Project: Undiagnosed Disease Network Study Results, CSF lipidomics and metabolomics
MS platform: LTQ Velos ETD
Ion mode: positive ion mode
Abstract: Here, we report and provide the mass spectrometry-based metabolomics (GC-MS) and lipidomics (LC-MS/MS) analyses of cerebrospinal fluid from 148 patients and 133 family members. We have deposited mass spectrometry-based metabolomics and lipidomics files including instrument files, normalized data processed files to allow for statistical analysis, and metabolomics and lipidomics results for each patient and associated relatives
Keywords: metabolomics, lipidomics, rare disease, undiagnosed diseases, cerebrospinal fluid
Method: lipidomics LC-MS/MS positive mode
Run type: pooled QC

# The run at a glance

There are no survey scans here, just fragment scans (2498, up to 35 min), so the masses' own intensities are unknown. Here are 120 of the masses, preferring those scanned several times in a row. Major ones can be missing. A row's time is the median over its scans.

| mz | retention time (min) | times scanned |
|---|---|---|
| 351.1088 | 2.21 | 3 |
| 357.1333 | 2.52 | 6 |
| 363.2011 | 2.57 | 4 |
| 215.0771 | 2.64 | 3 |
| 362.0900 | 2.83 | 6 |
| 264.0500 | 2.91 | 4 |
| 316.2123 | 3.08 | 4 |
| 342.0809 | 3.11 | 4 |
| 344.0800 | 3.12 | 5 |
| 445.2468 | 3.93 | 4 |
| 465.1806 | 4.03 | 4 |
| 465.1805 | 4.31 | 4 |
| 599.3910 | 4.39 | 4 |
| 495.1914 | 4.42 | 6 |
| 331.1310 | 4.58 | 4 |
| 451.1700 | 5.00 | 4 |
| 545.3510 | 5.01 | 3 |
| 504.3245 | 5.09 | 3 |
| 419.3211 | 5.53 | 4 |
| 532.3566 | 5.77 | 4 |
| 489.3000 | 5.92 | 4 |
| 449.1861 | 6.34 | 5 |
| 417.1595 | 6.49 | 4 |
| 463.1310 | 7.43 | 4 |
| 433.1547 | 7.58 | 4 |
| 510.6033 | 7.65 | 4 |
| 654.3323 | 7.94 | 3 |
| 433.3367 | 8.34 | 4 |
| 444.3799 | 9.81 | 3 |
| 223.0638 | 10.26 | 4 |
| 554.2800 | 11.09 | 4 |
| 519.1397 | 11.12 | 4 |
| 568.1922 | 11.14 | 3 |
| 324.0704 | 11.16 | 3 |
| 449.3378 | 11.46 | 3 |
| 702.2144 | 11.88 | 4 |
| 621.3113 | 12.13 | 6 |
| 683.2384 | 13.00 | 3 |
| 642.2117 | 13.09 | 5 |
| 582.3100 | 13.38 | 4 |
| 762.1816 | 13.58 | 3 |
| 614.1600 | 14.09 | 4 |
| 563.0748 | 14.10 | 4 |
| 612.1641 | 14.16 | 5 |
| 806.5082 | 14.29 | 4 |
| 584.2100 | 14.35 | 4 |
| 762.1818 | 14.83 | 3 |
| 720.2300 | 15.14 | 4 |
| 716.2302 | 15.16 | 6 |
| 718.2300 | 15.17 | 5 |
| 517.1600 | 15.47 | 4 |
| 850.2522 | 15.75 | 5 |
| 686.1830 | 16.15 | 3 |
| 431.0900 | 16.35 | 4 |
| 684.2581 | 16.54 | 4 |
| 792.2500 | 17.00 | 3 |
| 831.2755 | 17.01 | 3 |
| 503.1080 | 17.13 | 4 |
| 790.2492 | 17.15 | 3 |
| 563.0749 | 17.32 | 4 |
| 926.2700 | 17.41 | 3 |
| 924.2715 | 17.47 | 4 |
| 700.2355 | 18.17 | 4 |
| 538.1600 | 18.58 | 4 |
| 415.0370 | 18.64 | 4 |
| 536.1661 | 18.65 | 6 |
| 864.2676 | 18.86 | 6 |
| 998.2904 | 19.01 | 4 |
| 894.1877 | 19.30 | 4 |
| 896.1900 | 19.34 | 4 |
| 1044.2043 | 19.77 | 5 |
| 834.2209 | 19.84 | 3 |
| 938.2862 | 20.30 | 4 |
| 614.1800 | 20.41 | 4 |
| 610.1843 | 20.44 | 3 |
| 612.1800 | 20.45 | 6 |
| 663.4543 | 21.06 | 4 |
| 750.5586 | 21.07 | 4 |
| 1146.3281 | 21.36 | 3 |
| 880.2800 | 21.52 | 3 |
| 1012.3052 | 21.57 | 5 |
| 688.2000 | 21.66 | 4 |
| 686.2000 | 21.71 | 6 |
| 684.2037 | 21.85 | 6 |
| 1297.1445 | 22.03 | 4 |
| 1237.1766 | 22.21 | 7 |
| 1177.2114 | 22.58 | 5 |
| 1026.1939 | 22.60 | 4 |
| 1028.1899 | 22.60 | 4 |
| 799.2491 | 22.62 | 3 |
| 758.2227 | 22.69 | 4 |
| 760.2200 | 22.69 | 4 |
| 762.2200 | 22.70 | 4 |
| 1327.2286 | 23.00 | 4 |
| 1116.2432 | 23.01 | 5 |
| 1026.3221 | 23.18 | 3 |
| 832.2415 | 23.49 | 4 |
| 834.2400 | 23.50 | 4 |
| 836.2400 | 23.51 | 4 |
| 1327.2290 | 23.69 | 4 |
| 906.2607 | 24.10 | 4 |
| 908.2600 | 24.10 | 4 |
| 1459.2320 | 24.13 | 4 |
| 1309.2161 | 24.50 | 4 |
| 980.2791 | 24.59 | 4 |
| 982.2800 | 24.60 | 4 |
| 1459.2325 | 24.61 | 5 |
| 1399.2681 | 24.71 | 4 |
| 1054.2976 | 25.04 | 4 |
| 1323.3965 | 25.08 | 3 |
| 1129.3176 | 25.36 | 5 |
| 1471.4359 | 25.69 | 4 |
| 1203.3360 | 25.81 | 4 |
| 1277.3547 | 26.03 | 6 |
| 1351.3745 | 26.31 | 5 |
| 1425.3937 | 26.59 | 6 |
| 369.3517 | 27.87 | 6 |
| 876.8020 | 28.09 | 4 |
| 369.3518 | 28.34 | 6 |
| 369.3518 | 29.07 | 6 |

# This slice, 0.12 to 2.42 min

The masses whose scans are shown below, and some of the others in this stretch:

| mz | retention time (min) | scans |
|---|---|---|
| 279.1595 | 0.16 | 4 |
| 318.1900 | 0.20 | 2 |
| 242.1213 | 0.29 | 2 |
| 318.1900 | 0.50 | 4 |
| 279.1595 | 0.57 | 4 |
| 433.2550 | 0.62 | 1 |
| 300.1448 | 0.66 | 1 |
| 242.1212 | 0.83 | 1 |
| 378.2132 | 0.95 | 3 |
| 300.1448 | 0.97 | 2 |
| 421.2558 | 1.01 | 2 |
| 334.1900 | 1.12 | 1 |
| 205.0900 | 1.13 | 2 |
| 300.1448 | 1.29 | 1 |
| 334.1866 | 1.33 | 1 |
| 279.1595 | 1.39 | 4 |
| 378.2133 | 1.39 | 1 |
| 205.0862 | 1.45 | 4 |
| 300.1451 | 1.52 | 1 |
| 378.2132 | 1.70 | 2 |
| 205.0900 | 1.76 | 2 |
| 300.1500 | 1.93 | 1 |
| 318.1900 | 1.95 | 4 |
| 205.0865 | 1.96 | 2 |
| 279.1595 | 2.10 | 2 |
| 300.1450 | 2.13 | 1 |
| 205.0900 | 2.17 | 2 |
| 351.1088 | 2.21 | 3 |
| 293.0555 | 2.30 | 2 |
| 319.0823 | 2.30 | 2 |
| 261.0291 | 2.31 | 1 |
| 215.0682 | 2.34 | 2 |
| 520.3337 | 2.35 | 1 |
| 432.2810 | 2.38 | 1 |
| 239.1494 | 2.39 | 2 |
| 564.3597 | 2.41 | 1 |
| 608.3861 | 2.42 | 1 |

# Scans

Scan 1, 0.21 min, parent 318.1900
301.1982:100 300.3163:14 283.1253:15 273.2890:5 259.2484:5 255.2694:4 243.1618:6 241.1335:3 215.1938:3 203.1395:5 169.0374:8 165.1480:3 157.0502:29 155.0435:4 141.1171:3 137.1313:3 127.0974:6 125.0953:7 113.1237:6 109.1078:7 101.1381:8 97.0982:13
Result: Composition C15H28NO6+; not identified further. A better scan would help confirm this. Much of the strong signal is not assigned to this ion.

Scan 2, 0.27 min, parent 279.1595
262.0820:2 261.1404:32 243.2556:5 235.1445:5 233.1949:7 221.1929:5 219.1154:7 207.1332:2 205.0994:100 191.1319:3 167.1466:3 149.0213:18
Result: Composition C16H23O4+; not identified further. A better scan would help confirm this.

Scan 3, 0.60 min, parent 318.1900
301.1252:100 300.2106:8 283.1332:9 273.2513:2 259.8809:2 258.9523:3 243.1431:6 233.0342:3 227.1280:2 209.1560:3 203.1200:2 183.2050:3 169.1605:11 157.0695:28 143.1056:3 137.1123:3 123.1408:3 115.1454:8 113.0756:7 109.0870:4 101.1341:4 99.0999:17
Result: Composition C15H28NO6+; not identified further. A better scan would help confirm this. Much of the strong signal is not assigned to this ion.

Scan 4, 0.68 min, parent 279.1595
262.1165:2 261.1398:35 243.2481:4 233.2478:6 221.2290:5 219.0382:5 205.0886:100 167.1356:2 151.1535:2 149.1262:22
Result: Ion formula probably C16H23O4+. A better scan would help confirm this. Much of the strong signal is not assigned to this ion.

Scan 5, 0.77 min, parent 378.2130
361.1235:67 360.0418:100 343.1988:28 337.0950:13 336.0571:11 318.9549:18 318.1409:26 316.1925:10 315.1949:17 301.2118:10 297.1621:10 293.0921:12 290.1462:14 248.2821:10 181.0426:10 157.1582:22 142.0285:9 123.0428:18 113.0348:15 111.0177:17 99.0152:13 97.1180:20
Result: Ion formula probably C17H32NO8+. A better scan would help confirm this. Much of the strong signal is not assigned to this ion.

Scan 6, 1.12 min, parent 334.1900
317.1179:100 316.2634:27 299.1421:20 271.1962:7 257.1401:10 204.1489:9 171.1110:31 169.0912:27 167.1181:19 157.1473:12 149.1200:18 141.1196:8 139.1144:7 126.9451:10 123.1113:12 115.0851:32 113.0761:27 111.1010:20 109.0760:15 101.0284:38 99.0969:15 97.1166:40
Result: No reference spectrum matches. Formula: undetermined. Low-mass fragments fit 167.1181 C9H15N2O+, 109.0760 C6H9N2+.

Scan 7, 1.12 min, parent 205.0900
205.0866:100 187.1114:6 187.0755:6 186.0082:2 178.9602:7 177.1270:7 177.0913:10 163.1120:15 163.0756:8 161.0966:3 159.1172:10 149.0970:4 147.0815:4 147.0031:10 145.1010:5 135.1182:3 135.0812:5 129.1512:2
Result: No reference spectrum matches. Formula: undetermined. Low-mass fragments fit 145.1010 C11H13+.

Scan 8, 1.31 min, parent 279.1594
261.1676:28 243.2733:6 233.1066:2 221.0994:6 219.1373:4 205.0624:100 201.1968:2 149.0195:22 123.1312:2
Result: Composition C16H23O4+; not identified further. A better scan would help confirm this. Much of the strong signal is not assigned to this ion.

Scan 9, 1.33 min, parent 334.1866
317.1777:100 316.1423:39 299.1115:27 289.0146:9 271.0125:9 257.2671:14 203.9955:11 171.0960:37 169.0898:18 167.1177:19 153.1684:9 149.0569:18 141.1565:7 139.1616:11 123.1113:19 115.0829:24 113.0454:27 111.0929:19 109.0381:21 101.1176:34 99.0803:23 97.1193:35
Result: Ion formula probably C15H28NO7+. A better scan would help confirm this. Much of the strong signal is not assigned to this ion.

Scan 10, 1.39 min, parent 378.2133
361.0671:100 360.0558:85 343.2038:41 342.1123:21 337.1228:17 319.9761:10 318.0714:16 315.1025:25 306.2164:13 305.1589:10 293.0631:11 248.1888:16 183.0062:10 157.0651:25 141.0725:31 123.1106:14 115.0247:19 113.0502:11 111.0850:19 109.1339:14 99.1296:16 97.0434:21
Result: Ion formula probably C17H32NO8+. A better scan would help confirm this. Much of the strong signal is not assigned to this ion.

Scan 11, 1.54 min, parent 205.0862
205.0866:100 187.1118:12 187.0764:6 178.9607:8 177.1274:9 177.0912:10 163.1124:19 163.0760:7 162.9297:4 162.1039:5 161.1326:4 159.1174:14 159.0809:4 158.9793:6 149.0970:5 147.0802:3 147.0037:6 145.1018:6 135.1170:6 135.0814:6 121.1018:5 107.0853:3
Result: Ion formula probably C12H13O3+.

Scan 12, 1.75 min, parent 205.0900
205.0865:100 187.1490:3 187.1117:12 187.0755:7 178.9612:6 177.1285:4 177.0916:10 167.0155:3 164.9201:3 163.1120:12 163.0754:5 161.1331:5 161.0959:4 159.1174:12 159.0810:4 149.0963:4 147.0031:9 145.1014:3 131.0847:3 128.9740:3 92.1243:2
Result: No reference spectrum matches. Formula: undetermined.

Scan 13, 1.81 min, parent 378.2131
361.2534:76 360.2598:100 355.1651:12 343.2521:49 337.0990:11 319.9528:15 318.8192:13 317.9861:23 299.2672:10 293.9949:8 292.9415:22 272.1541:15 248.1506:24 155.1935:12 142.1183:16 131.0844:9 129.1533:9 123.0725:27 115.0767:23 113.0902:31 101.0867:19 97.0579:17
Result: Ion formula probably C17H32NO8+. A better scan would help confirm this. Much of the strong signal is not assigned to this ion.

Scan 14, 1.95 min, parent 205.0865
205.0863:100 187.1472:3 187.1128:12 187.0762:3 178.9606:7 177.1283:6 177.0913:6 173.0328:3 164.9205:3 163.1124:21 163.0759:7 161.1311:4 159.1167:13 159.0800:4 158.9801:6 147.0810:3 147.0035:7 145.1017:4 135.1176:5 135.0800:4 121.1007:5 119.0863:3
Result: Ion formula probably C12H13O3+. A better scan would help confirm this.

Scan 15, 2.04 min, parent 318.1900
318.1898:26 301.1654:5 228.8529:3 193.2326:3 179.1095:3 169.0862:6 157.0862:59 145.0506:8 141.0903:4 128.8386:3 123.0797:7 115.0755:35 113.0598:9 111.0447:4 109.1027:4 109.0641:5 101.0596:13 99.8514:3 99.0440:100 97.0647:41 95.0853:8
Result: Likely formula C15H24O6 ([M+NH4]+, ion C15H28NO6+). Estimated probability 0.93.
Peak formulas, by exact mass:
- 318.1898 = precursor
- 301.1654 = C15H25O6+ (NH3 lost)
- 169.0862 = C9H13O3+
- 157.0862 = C8H13O3+
- 145.0506 = C6H9O4+
- 123.0797 = C8H11O+
- 115.0755 = C6H11O2+
- 113.0598 = C6H9O2+
- 109.0641 = C7H9O+
- 101.0596 = C5H9O2+
- 99.0440 = C5H7O2+
- 97.0647 = C6H9O+
- 95.0853 = C7H11+

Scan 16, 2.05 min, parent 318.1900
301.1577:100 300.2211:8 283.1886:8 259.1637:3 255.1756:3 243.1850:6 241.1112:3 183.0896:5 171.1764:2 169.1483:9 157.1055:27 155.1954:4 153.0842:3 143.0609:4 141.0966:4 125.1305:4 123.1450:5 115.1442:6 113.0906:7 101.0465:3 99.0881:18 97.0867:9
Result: Composition C15H28NO6+; not identified further. A better scan would help confirm this. Much of the strong signal is not assigned to this ion.

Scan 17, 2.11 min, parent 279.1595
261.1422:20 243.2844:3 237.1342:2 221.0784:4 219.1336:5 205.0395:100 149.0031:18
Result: Composition C16H23O4+; not identified further. A better scan would help confirm this. Much of the strong signal is not assigned to this ion.

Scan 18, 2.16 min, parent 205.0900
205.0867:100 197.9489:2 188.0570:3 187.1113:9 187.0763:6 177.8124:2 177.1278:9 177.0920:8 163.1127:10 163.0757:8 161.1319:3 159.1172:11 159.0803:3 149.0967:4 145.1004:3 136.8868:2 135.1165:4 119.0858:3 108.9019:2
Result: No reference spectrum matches. Formula: undetermined.

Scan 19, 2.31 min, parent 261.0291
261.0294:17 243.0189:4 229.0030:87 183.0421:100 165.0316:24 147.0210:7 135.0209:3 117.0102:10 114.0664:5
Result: Reads as metal adduct ion. Estimated probability 0.72.

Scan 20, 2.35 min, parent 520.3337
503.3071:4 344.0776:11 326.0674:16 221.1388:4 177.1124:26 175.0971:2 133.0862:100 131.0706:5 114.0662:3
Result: [M+NH4]+ of C22H46O12, probably undecaethylene glycol, OCCOCCOCCOCCOCCOCCOCCOCCOCCOCCOCCO. Estimated probability 0.86.
Peak formulas, by exact mass:
- 177.1124 = C8H17O4+
- 133.0862 = C6H13O3+
- 131.0706 = C6H11O3+
Possible structures for C22H46O12 [M+NH4]+ (probability):
- 0.86 undecaethylene glycol, OCCOCCOCCOCCOCCOCCOCCOCCOCCOCCOCCO
- 0.14 none of these

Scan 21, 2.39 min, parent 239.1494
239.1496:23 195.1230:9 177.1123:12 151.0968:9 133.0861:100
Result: C10H22O6, seen as [M+H]+; assigned to pentaethylene glycol, OCCOCCOCCOCCOCCO. Estimated probability 0.93. Class: Organooxygen compounds.
Peak formulas, by exact mass:
- 239.1496 = precursor
- 195.1230 = C8H19O5+ (C2H4O lost)
- 177.1123 = C8H17O4+ (C2H6O2 lost)
- 151.0968 = C6H15O4+ (C4H8O2 lost)
- 133.0861 = C6H13O3+
Possible structures for C10H22O6 [M+H]+ (probability):
- 0.93 pentaethylene glycol, OCCOCCOCCOCCOCCO
- 0.07 none of these

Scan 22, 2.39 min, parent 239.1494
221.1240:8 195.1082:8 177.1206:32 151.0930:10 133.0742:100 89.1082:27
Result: Composition C10H23O6+; not identified further. A better scan would help confirm this. Much of the strong signal is not assigned to this ion.

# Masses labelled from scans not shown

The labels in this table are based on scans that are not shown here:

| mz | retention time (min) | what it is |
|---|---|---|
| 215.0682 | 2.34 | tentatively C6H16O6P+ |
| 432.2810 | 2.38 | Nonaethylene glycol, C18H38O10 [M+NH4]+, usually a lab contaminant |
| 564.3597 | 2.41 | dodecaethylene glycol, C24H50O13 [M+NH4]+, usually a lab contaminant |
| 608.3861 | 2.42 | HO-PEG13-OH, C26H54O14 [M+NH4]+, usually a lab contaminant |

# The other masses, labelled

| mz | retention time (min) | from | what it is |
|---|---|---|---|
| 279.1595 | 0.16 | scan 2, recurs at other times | probably C16H23O4+ (perhaps background, or a peak's tail) |
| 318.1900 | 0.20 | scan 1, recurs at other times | probably C15H28NO6+ (the spectrum may be mixed) (perhaps background, or a peak's tail) |
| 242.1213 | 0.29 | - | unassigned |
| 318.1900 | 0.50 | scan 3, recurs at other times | probably C15H28NO6+ (the spectrum may be mixed) (perhaps background, or a peak's tail) |
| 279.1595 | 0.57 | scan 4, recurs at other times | tentatively C16H23O4+ (the spectrum may be mixed) (perhaps background, or a peak's tail) |
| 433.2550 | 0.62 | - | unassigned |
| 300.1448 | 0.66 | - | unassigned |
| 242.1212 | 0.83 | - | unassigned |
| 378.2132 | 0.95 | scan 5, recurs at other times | tentatively C17H32NO8+ (the spectrum may be mixed) (perhaps background, or a peak's tail) |
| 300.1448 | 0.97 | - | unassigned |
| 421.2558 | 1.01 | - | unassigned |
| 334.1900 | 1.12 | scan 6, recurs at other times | unassigned (perhaps background, or a peak's tail) |
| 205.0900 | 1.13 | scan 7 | unassigned |
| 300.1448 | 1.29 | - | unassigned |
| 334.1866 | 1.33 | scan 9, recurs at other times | tentatively C15H28NO7+ (the spectrum may be mixed) (perhaps background, or a peak's tail) |
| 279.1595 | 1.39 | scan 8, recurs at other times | probably C16H23O4+ (the spectrum may be mixed) (perhaps background, or a peak's tail) |
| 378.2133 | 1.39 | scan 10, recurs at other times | tentatively C17H32NO8+ (the spectrum may be mixed) (perhaps background, or a peak's tail) |
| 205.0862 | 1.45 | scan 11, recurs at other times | tentatively C12H13O3+ (perhaps background, or a peak's tail) |
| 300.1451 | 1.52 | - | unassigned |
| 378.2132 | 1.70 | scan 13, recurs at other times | tentatively C17H32NO8+ (the spectrum may be mixed) (perhaps background, or a peak's tail) |
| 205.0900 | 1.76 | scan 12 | unassigned |
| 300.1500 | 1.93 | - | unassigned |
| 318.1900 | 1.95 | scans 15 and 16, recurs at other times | probably C15H24O6 [M+NH4]+ (perhaps background, or a peak's tail) |
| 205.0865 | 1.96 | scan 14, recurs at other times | tentatively C12H13O3+ (perhaps background, or a peak's tail) |
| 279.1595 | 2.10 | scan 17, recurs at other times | probably C16H23O4+ (the spectrum may be mixed) (perhaps background, or a peak's tail) |
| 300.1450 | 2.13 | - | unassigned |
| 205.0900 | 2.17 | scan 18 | unassigned |
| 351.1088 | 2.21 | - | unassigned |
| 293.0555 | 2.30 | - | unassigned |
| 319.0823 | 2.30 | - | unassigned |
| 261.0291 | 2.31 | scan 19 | probably a metal adduct ion |
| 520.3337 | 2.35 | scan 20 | likely undecaethylene glycol, C22H46O12 [M+NH4]+, usually a lab contaminant |
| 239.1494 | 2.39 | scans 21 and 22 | pentaethylene glycol, C10H22O6 [M+H]+, usually a lab contaminant |